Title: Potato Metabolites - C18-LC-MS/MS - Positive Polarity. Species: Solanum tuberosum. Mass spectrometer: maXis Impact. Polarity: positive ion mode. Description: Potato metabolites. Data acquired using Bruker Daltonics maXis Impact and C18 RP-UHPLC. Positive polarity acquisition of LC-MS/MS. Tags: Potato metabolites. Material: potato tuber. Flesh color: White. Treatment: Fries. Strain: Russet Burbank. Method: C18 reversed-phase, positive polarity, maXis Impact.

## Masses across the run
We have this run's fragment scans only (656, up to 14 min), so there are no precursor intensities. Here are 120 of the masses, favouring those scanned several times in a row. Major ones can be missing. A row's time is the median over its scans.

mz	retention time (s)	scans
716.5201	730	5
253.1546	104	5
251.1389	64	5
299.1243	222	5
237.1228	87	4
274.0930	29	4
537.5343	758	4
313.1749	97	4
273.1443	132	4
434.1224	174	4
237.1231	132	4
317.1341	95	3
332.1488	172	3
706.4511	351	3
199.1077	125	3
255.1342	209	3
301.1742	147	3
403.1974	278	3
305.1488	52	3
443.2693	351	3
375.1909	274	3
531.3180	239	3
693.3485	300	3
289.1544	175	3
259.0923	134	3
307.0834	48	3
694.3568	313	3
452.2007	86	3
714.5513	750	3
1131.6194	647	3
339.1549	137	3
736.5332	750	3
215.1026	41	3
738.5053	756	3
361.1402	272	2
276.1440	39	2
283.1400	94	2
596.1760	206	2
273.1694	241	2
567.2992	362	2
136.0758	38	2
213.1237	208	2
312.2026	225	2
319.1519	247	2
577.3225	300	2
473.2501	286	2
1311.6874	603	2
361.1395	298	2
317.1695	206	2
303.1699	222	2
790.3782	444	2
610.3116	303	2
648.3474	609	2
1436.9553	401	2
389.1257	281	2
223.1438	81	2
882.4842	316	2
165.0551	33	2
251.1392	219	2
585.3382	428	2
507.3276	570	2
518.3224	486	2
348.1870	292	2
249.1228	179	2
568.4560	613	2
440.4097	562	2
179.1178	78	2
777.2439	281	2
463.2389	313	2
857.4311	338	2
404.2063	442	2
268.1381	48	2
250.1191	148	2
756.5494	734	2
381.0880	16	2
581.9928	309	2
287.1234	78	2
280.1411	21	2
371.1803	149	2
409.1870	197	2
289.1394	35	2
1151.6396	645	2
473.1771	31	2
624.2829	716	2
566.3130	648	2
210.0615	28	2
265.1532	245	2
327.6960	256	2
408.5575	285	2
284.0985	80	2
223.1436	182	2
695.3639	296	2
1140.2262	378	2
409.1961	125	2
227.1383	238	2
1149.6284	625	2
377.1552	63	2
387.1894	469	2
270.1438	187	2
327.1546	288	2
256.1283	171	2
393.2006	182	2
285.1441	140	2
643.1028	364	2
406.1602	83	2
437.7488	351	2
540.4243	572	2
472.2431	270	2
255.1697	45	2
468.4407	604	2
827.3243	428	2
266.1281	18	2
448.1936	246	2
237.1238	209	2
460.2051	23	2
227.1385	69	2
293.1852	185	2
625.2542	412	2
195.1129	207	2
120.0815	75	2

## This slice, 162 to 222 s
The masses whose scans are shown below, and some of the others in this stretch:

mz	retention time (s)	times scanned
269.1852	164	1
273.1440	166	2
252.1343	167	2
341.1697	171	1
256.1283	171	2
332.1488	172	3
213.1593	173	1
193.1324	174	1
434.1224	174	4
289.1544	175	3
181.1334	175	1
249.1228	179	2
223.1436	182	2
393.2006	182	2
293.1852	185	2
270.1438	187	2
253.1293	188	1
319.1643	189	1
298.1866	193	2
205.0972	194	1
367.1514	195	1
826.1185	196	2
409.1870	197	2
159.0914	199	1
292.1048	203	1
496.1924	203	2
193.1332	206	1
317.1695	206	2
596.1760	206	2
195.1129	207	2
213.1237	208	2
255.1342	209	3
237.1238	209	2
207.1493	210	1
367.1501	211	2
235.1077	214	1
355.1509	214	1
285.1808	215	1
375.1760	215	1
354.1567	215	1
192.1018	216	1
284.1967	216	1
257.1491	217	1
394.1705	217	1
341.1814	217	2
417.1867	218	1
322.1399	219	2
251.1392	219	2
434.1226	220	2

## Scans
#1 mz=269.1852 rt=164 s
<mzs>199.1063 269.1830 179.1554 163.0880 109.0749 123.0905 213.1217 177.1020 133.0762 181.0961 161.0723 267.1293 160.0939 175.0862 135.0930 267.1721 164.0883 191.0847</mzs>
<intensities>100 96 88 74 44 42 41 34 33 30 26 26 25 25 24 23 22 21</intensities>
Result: Mass differences fit C4H8 to 213.1217. Formula: undetermined. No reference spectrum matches.

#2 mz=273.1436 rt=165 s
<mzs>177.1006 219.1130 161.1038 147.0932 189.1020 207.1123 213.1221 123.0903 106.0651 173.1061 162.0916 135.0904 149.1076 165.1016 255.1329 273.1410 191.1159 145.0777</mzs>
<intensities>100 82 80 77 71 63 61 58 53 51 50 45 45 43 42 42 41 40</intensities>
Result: Best ion formula, uncertain: C12H21N2O5+. Estimated probability 0.82.
Fragment ions: 106.0651: C7H8N+ (loss of C5H13NO5); 149.1076: C9H13N2+ (loss of C3H8O5); 162.0916: C10H12NO+; 165.1016: C9H13N2O+ (loss of C3H8O4); 173.1061: C11H13N2+; 189.1020: C11H13N2O+; 207.1123: C11H15N2O2+; 213.1221: C10H17N2O3+ (loss of C2H4O2); 219.1130: C12H15N2O2+ (loss of 3 H2O); 255.1329: C12H19N2O4+ (loss of H2O)

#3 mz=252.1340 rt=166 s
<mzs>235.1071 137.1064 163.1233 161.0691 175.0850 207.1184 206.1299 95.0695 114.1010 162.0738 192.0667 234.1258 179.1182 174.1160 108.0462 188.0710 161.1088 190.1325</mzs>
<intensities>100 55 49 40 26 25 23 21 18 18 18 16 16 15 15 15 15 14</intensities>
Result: C12H18N3O3+; most likely C12H17N3O3 as [M+H]+. No structure assigned.

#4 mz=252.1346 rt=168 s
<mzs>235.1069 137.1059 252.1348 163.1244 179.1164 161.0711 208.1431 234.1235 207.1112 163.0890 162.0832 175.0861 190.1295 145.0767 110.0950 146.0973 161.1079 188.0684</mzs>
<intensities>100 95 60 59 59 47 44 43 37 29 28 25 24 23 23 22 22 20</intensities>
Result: C12H18N3O3+; most likely C12H17N3O3 as [M+H]+. No structure assigned.

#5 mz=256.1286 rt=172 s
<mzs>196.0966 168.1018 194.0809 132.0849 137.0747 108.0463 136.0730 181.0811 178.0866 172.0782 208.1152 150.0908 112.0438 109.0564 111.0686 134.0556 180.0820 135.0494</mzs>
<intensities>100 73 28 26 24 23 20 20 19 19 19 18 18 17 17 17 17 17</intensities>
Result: Formula candidates: C11H18N3O4+, score 0.08. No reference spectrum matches.

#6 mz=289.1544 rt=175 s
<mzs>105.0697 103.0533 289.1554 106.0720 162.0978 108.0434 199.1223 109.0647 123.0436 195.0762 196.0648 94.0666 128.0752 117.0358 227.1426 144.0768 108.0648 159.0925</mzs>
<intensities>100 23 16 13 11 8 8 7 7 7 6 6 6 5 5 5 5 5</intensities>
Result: C16H21N2O3+; most likely C16H20N2O3 as [M+H]+. No structure assigned. Estimated probability 0.82.
Fragment ions: 103.0533: C8H7+ (loss of C8H14N2O3); 105.0697: C8H9+ (loss of C8H12N2O3); 108.0434: C6H6NO+ (loss of C10H15NO2); 108.0648: C3H10NO3+ (loss of C13H11N); 109.0647: C7H9O+ (loss of C9H12N2O2); 123.0436: C7H7O2+ (loss of C9H14N2O); 159.0925: C10H11N2+ (loss of C6H10O3); 195.0762: C9H11N2O3+ (loss of C7H10); 199.1223: C13H15N2+ (loss of C3H6O3); 289.1554: precursor

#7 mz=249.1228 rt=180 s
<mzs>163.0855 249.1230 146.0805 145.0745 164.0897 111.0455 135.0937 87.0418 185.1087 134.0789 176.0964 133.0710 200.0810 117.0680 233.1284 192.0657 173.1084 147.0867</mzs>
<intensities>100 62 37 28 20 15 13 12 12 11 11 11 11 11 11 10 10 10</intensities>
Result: Best ion formula, uncertain: C13H17N2O3+. Estimated probability 0.59.
Fragment ions: 146.0805: C6H12NO3+ (loss of C7H5N); 163.0855: C9H11N2O+ (loss of C4H6O2); 173.1084: C11H13N2+ (loss of C2H4O3); 185.1087: C12H13N2+ (loss of CH2O2 + H2O); 192.0657: C10H10NO3+ (loss of C3H7N); 249.1230: precursor
Possible structures for C13H16N2O3 [M+H]+ (probability): 4% methyl 1-(4-acetyl-2-aminophenyl)azetidine-3-carboxylate, COC(=O)C1CN(c2ccc(C(C)=O)cc2N)C1; 4% CN(C)c1ccc(C2=NOC(CC(=O)O)C2)cc1; 3% 3-(4-methyl-2-oxo-3H-quinoxalin-1-yl)butanoic acid, CC(CC(=O)O)N1C(=O)CN(C)c2ccccc21; 89% not listed

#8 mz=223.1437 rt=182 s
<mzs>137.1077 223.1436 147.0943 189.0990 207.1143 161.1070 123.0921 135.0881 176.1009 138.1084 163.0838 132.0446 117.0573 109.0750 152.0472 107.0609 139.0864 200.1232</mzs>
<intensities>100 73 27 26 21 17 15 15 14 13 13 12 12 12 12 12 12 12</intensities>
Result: Best ion formula, uncertain: C12H19N2O2+. Estimated probability 0.83.
Fragment ions: 107.0609: C6H7N2+ (loss of C6H12O2); 109.0750: C6H9N2+ (loss of C6H10O2); 117.0573: C8H7N+•; 123.0921: C7H11N2+ (loss of C5H8O2); 137.1077: C8H13N2+ (loss of C4H6O2); 139.0864: C7H11N2O+ (loss of C5H8O); 161.1070: C10H13N2+ (loss of C2H6O2); 207.1143: C11H15N2O2+ (loss of CH4); 223.1436: precursor

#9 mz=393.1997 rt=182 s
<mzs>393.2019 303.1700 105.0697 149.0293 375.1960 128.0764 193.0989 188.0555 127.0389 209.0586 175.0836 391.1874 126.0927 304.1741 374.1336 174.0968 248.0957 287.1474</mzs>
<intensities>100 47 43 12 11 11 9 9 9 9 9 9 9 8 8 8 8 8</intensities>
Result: Small ions: 105.0697 C8H9+. Formula: undetermined. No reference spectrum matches.

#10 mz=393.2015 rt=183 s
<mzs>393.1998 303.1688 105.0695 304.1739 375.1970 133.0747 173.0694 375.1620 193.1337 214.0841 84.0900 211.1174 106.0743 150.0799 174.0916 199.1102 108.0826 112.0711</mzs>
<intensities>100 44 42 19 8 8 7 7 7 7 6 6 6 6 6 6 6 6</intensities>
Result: Small ions: 105.0695 C8H9+. Formula: undetermined. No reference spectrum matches.

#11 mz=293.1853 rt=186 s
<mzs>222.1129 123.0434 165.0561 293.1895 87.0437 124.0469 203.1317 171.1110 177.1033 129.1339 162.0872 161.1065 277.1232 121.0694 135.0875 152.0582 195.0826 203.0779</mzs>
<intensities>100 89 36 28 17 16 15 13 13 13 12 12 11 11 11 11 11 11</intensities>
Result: Best ion formula, uncertain: C16H25N2O3+. Estimated probability 0.57.
Fragment ions: 87.0437: C4H7O2+; 123.0434: C7H7O2+ (loss of C9H18N2O); 152.0582: C7H8N2O2+•; 161.1065: C10H13N2+ (loss of C6H12O3); 177.1033: C10H13N2O+ (loss of C6H12O2); 203.1317: C13H17NO+•; 222.1129: C12H16NO3+ (loss of C4H9N); 293.1895: precursor

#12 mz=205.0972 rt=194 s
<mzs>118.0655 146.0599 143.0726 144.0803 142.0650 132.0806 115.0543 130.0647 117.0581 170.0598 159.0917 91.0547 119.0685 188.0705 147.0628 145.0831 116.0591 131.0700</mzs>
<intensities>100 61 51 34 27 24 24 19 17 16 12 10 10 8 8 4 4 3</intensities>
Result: C11H12N2O2, seen as [M+H]+. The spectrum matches Tryptophan, NC(Cc1c[nH]c2ccccc12)C(=O)O (MSI level 2).
Fragment ions: 91.0547: C7H7+ (loss of C4H6N2O2); 115.0543: C9H7+ (loss of C2H6N2O2); 117.0581: C8H7N+•; 118.0655: C8H8N+ (piece *c1c[nH]c2ccccc12); 130.0647: C9H8N+ indolylmethyl (quinolinium); 132.0806: C9H10N+ (piece *Cc1c[nH]c2ccccc12); 142.0650: C10H8N+ (loss of CH5NO2); 143.0726: C10H9N+•; 144.0803: C10H10N+ (loss of CH3NO2); 146.0599: C9H8NO+ (loss of C2H5NO); 159.0917: C10H11N2+ tryptophan immonium; 170.0598: C11H8NO+ (loss of H2O + NH3); 188.0705: C11H10NO2+ (loss of NH3)

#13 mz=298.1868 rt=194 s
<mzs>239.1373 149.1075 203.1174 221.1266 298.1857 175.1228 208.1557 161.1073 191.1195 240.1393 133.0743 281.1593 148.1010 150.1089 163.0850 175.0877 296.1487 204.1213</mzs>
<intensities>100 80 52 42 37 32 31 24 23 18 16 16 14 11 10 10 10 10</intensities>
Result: Best ion formula, uncertain: C13H24N5O3+. Estimated probability 0.51.
Fragment ions: 149.1075: C9H13N2+ (loss of C4H11N3O3); 161.1073: C10H13N2+ (loss of C3H11N3O3); 163.0850: C7H9N5+•; 175.0877: C10H11N2O+; 175.1228: C11H15N2+ (loss of C2H9N3O3); 191.1195: C11H15N2O+ (loss of C2H9N3O2); 203.1174: C12H15N2O+; 208.1557: C10H18N5+ (loss of C3H6O3); 221.1266: C10H15N5O+•; 281.1593: C13H21N4O3+ (loss of NH3); 298.1857: precursor

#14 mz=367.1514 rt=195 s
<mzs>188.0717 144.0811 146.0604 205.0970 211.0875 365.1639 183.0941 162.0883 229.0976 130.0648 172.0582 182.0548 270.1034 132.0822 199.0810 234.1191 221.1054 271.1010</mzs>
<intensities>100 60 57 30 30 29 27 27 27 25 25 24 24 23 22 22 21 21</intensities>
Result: Likely 1-beta-D-Glucopyranosyl-L-tryptophan, NC(Cc1cn(C2OC(CO)C(O)C(O)C2O)c2ccccc12)C(=O)O or a close isomer (C17H22N2O7, [M+H]+). A better scan would help confirm this. Estimated probability 0.76.
Fragment ions: 130.0648: C9H8N+; 144.0811: C10H10N+; 146.0604: C9H8NO+; 188.0717: C11H10NO2+ (loss of C6H13NO5); 199.0810: C6H15O7+ (loss of C11H8N2); 205.0970: C11H13N2O2+ (loss of C6H10O5); 221.1054: C12H15NO3+•; 229.0976: C13H13N2O2+ (loss of C4H10O5)
Possible structures for C17H22N2O7 [M+H]+ (probability): 38% 1-beta-D-Glucopyranosyl-L-tryptophan, NC(Cc1cn(C2OC(CO)C(O)C(O)C2O)c2ccccc12)C(=O)O; 7% Tryptophan 2-C-mannoside, NC(Cc1c(C2OC(CO)C(O)C(O)C2O)[nH]c2ccccc12)C(=O)O; 4% NC(Cc1c[nH]c2ccccc12)C(=O)OC1C(O)OC(CO)C(O)C1O; 51% not listed

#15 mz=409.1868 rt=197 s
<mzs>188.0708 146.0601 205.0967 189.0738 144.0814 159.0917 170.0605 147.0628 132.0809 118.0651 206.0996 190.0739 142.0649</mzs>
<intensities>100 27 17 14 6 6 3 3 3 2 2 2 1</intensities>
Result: Composition C22H25N4O4+; not identified further. Estimated probability 0.99.
Fragment ions: 144.0814: C10H10N+; 146.0601: C9H8NO+; 159.0917: C10H11N2+; 188.0708: C11H10NO2+; 205.0967: C11H13N2O2+

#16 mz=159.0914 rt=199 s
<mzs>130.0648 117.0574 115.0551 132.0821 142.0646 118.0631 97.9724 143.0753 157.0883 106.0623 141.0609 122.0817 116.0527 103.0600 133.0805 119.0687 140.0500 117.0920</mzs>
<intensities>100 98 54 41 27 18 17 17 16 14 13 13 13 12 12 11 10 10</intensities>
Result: C10H11N2+; most likely C10H10N2 as [M+H]+. No structure assigned. Estimated probability 0.91.
Fragment ions: 115.0551: C9H7+ (loss of CH4N2); 117.0574: C8H7N+•; 130.0648: C9H8N+ (loss of CH3N); 142.0646: C10H8N+ (loss of NH3)
Possible structures for C10H10N2 [M+H]+ (probability): 39% 1,2,3,4-tetrahydropyrrolo[2,3-b]indole, c1ccc2c3c([nH]c2c1)NCC3; 10% 3-(aziridin-2-yl)-1H-indole, c1ccc2c(C3CN3)c[nH]c2c1; 6% 2-(1H-indol-3-yl)ethanimine, N=CCc1c[nH]c2ccccc12; 45% not listed

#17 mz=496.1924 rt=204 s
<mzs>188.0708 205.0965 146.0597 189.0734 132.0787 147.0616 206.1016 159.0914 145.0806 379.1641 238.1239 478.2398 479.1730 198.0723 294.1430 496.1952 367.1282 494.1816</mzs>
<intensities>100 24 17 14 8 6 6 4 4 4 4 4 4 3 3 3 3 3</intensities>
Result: C22H30N3O10+; most likely C22H29N3O10 as [M+H]+. No structure assigned. Estimated probability 0.82. Class: Carboxylic acids and derivatives.
Fragment ions: 146.0597: C9H8NO+; 159.0914: C10H11N2+; 188.0708: C11H10NO2+; 205.0965: C11H13N2O2+; 496.1952: precursor

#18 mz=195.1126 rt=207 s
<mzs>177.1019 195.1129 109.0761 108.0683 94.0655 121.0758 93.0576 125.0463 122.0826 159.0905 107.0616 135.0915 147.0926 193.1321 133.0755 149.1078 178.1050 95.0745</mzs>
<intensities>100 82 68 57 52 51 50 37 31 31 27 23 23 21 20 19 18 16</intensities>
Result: Composition C10H15N2O2+; not identified further. Estimated probability 1.00.
Fragment ions: 93.0576: C6H7N+•; 94.0655: C6H8N+ (loss of C4H7NO2); 107.0616: C6H7N2+ (loss of C4H8O2); 108.0683: C6H8N2+•; 109.0761: C6H9N2+ (loss of C4H6O2); 121.0758: C7H9N2+ (loss of C3H6O2); 122.0826: C7H10N2+•; 125.0463: C6H7NO2+•; 133.0755: C8H9N2+ (loss of C2H6O2); 135.0915: C8H11N2+ (loss of C2H4O2); 147.0926: C9H11N2+ (loss of CH4O2); 149.1078: C9H13N2+ (loss of CH2O2); 159.0905: C10H11N2+ (loss of 2 H2O); 177.1019: C10H13N2O+ (loss of H2O); 195.1129: precursor

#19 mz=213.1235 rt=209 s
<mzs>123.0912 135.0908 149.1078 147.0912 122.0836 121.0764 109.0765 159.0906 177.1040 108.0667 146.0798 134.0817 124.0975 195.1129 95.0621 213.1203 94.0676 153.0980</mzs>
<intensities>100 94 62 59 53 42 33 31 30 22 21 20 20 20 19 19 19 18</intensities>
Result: C10H17N2O3+; most likely C10H16N2O3 as [M+H]+. No structure assigned. Estimated probability 0.94.
Fragment ions: 108.0667: C3H10NO3+ (loss of C7H7N); 109.0765: C6H9N2+ (loss of C4H8O3); 121.0764: C7H9N2+ (loss of C3H8O3); 122.0836: C7H10N2+•; 123.0912: C7H11N2+ (loss of C3H6O3); 134.0817: C5H12NO3+ (loss of C5H5N); 135.0908: C8H11N2+ (loss of C2H6O3); 147.0912: C9H11N2+; 149.1078: C9H13N2+ (loss of CH2O2 + H2O); 159.0906: C10H11N2+ (loss of 3 H2O); 195.1129: C10H15N2O2+ (loss of H2O)
Possible structures for C10H16N2O3 [M+H]+ (probability): 13% 4-(5,6-dimethylpyrazin-2-yl)butane-1,2,3-triol, Cc1ncc(CC(O)C(O)CO)nc1C; 6% Cc1cnc(C)c(CC(O)C(O)CO)n1 (in silico); 3% Cc1cnc(CC(O)C(O)CO)c(C)n1 (in silico); 78% not listed

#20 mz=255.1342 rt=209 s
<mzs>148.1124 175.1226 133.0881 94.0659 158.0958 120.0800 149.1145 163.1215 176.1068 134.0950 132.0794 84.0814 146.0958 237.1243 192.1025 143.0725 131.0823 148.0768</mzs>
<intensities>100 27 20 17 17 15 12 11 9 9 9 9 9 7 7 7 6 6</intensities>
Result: C12H19N2O4+; most likely C12H18N2O4 as [M+H]+. No structure assigned. Estimated probability 0.89.
Fragment ions: 84.0814: C5H10N+ (loss of C7H9NO4); 94.0659: C6H8N+ (loss of C6H11NO4); 120.0800: C8H10N+ (loss of C4H9NO4); 131.0823: C5H11N2O2+ (loss of C7H8O2); 133.0881: C9H11N+•; 146.0958: C10H12N+ (loss of C2H7NO4); 148.0768: C9H10NO+ (loss of C3H9NO3); 148.1124: C10H14N+ (loss of C2H5NO4); 158.0958: C11H12N+; 175.1226: C11H15N2+ (loss of CH4O4); 176.1068: C11H14NO+ (loss of CH5NO3); 192.1025: C11H14NO2+ (loss of CH5NO2); 237.1243: C12H17N2O3+ (loss of H2O)

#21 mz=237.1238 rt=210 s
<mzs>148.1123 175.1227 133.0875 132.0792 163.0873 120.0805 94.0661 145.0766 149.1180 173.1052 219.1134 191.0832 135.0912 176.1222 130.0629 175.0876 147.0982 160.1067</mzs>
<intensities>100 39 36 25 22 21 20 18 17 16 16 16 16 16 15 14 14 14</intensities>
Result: Elutes with scan 20, and the two masses fit one molecule, C12H18N2O4, as [M+H]+ there and [M+H-H2O]+ here. So this ion is probably C12H17N2O3+.
Fragment ions: 94.0661: C6H8N+ (loss of C6H9NO3); 120.0805: C8H10N+ (loss of C4H7NO3); 135.0912: C8H11N2+ (loss of C4H6O3); 145.0766: C9H9N2+ (loss of C3H8O3); 148.1123: C10H14N+ (loss of C2H3NO3); 163.0873: C9H11N2O+ (loss of C3H6O2); 175.0876: C10H11N2O+ (loss of C2H6O2); 175.1227: C11H15N2+ (loss of CH2O3); 219.1134: C12H15N2O2+ (loss of H2O)

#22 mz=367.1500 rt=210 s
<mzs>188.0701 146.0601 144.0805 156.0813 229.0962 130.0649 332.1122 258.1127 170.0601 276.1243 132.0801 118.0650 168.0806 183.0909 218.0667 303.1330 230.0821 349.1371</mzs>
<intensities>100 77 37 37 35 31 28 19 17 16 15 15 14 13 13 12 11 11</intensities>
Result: C17H22N2O7, seen as [M+H]+. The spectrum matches 1-beta-D-Glucopyranosyl-L-tryptophan, NC(Cc1cn(C2OC(CO)C(O)C(O)C2O)c2ccccc12)C(=O)O (MSI level 2).
Fragment ions: 118.0650: C8H8N+; 130.0649: C9H8N+ indolylmethyl (quinolinium); 132.0801: C9H10N+; 144.0805: C10H10N+; 146.0601: C9H8NO+; 156.0813: C11H10N+; 168.0806: C12H10N+ (loss of C5H13NO7); 170.0601: C11H8NO+ (loss of C6H15NO6); 183.0909: C12H11N2+ (loss of C5H12O7); 188.0701: C11H10NO2+ (loss of C6H13NO5); 218.0667: C8H12NO6+ (loss of C9H11NO); 229.0962: C13H13N2O2+ (loss of C4H10O5); 230.0821: C13H12NO3+ (loss of C4H11NO4); 258.1127: C15H16NO3+ (loss of C2H7NO4); 276.1243: C15H18NO4+ (loss of C2H5NO3); 303.1330: C16H19N2O4+ (loss of CH2O2 + H2O); 332.1122: C17H18NO6+ (loss of H2O + NH3)

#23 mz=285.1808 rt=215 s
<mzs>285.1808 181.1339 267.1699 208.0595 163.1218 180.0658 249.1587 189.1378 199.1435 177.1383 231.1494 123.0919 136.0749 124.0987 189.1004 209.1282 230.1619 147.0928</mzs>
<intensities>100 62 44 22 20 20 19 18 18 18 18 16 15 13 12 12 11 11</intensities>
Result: Best ion formula, uncertain: C14H25N2O4+. A better scan would help confirm this. Estimated probability 0.87.
Fragment ions: 123.0919: C7H11N2+ (loss of C7H14O4); 136.0749: C8H10NO+ (loss of C6H15NO3); 147.0928: C9H11N2+; 163.1218: C10H15N2+ (loss of C4H10O4); 177.1383: C11H17N2+ (loss of C3H8O4); 181.1339: C10H17N2O+ (loss of C4H8O3); 189.1378: C12H17N2+; 199.1435: C10H19N2O2+ (loss of C4H6O2); 209.1282: C11H17N2O2+ (loss of C3H8O2); 231.1494: C14H19N2O+ (loss of 3 H2O); 249.1587: C14H21N2O2+ (loss of 2 H2O); 267.1699: C14H23N2O3+ (loss of H2O); 285.1808: precursor

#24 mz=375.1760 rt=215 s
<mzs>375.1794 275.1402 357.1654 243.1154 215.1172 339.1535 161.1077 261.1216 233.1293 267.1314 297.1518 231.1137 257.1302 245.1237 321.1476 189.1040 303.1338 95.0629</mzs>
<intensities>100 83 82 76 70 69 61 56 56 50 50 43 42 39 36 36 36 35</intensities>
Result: C16H27N2O8+; most likely C16H26N2O8 as [M+H]+. No structure assigned. Estimated probability 0.94.
Fragment ions: 161.1077: C10H13N2+; 215.1172: C13H15N2O+; 231.1137: C13H15N2O2+; 233.1293: C13H17N2O2+; 257.1302: C15H17N2O2+; 275.1402: C15H19N2O3+; 303.1338: C16H19N2O4+; 339.1535: C16H23N2O6+ (loss of 2 H2O); 357.1654: C16H25N2O7+ (loss of H2O)

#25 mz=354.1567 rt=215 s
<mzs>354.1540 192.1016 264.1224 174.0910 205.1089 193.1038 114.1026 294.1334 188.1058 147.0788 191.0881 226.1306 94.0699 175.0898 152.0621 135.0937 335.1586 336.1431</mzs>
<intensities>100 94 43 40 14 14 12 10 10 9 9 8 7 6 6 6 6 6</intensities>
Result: Composition C17H24NO7+; not identified further. Estimated probability 0.99.
Fragment ions: 174.0910: C11H12NO+ (loss of C6H12O6); 188.1058: C12H14NO+ (loss of C5H10O6); 192.1016: C11H14NO2+ (loss of C6H10O5); 205.1089: C12H15NO2+•; 264.1224: C14H18NO4+ (loss of C3H6O3); 294.1334: C15H20NO5+ (loss of C2H4O2); 336.1431: C17H22NO6+ (loss of H2O); 354.1540: precursor

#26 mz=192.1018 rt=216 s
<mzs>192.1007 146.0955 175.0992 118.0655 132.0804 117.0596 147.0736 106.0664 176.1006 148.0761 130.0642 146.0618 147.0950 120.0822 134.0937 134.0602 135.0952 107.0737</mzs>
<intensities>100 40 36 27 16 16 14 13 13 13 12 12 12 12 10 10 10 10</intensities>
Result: Composition C11H14NO2+; not identified further. Estimated probability 0.98.
Fragment ions: 106.0664: C7H8N+ (loss of C4H6O2); 107.0737: C7H9N+•; 118.0655: C8H8N+ (loss of C3H6O2); 130.0642: C9H8N+ (loss of C2H6O2); 132.0804: C9H10N+ (loss of C2H4O2); 134.0602: C8H8NO+ (loss of C3H6O); 146.0955: C10H12N+ (loss of CH2O2); 148.0761: C9H10NO+ (loss of C2H4O); 175.0992: C11H13NO+•; 192.1007: precursor

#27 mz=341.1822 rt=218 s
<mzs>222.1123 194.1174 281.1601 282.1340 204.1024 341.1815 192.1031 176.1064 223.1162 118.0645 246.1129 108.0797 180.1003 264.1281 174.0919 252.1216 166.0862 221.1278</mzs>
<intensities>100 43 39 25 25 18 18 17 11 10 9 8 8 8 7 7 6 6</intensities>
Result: Mass differences fit C2H4O2 to 281.1601. Formula candidates: C15H25N4O5+, score 0.59. The first would be C15H24N4O5 as [M+H]+. If C15H25N4O5+: assigned product ions: 282.1340 C14H20NO5+, 281.1601 C13H21N4O3+, 246.1129 C14H16NO3+, 222.1123 C12H16NO3+, 221.1278 C12H17N2O2+, 204.1024 C12H14NO2+, 194.1174 C11H16NO2+, 192.1031 C11H14NO2+, 176.1064 C11H14NO+, 174.0919 C11H12NO+, 166.0862 C9H12NO2+, 118.0645 C8H8N+, 108.0797 C7H10N+. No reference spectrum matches.

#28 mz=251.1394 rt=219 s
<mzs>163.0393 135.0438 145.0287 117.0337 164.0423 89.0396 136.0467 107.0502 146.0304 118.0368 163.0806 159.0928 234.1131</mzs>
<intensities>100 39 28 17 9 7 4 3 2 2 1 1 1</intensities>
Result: Likely Caffeoyl putrescin, NCCCCNC(=O)C=Cc1ccc(O)c(O)c1 (C13H18N2O3, [M+H]+). Estimated probability 0.88.
Fragment ions: 89.0396: C7H5+ (loss of C6H14N2O3); 117.0337: C8H5O+ (loss of C5H14N2O2); 135.0438: C8H7O2+ (piece *C=Cc1ccc(O)c(O)c1); 163.0393: C9H7O3+ caffeoyl acylium
Possible structures for C13H18N2O3 [M+H]+ (probability): 88% Caffeoyl putrescin, NCCCCNC(=O)C=Cc1ccc(O)c(O)c1; 12% not listed

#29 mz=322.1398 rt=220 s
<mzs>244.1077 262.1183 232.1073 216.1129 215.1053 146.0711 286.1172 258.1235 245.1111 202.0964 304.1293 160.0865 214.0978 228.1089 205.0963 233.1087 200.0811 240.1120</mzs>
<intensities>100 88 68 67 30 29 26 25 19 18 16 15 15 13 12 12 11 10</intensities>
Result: C15H20N3O5+; most likely C15H19N3O5 as [M+H]+. No structure assigned. Estimated probability 0.98.
Fragment ions: 146.0711: C8H8N3+ (loss of C7H12O5); 160.0865: C9H10N3+ (loss of C6H10O5); 200.0811: C11H10N3O+ (loss of C4H10O4); 202.0964: C11H12N3O+ (loss of C4H8O4); 205.0963: C11H13N2O2+ (loss of C4H7NO3); 214.0978: C12H12N3O+ (loss of C3H8O4); 216.1129: C12H14N3O+ (loss of C3H6O4); 228.1089: C10H16N2O4+•; 232.1073: C12H14N3O2+ (loss of C3H6O3); 240.1120: C14H14N3O+; 244.1077: C13H14N3O2+ (loss of C2H6O3); 258.1235: C14H16N3O2+ (loss of CH2O2 + H2O); 262.1183: C13H16N3O3+ (loss of C2H4O2); 286.1172: C15H16N3O3+ (loss of 2 H2O); 304.1293: C15H18N3O4+ (loss of H2O)

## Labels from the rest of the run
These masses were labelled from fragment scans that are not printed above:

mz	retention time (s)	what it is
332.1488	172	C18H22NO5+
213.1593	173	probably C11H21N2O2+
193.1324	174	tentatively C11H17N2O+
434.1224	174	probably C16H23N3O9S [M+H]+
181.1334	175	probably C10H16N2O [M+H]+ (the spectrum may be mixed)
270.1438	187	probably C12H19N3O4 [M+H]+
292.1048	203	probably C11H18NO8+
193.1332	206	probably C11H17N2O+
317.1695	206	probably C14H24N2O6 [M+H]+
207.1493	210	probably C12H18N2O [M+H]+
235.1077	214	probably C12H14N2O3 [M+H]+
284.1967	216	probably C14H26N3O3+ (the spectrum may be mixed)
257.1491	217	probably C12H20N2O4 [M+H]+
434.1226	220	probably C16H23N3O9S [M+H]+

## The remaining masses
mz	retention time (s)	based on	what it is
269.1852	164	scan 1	no label
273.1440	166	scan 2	tentatively C12H21N2O5+
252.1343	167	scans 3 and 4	probably C12H17N3O3 [M+H]+
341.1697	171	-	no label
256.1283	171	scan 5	no label
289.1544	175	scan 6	probably C16H20N2O3 [M+H]+
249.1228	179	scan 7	tentatively C13H17N2O3+
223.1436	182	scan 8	tentatively C12H19N2O2+
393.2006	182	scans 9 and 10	no label
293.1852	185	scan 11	tentatively C16H25N2O3+
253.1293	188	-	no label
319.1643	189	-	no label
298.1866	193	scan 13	tentatively C13H24N5O3+
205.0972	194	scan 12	putatively Tryptophan, C11H12N2O2 [M+H]+
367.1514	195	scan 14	likely 1-beta-D-Glucopyranosyl-L-tryptophan or an isomer, C17H22N2O7 [M+H]+
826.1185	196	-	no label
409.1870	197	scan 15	C22H25N4O4+
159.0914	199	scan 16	probably C10H10N2 [M+H]+
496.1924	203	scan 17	probably C22H29N3O10 [M+H]+
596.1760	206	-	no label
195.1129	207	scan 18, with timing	probably [M+H-H2O]+ of the molecule that gives 213.1237 (C10H16N2O3)
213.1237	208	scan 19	probably C10H16N2O3 [M+H]+
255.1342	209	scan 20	probably C12H18N2O4 [M+H]+
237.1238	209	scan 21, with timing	probably [M+H-H2O]+ of the molecule that gives 255.1342 (C12H18N2O4)
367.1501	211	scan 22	putatively 1-beta-D-Glucopyranosyl-L-tryptophan, C17H22N2O7 [M+H]+
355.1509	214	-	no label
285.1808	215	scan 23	tentatively C14H25N2O4+
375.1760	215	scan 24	probably C16H26N2O8 [M+H]+
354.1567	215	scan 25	C17H24NO7+
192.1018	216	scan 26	C11H14NO2+
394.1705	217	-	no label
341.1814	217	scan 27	no label
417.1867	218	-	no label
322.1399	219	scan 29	probably C15H19N3O5 [M+H]+
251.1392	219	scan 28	likely Caffeoyl putrescin, C13H18N2O3 [M+H]+

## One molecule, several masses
- At 208 s, 2 masses probably come from one molecule, C10H16N2O3: 213.1237 [M+H]+ and 195.1129 [M+H-H2O]+.
- At 209 s, 2 masses probably come from one molecule, C12H18N2O4: 255.1342 [M+H]+ and 237.1238 [M+H-H2O]+.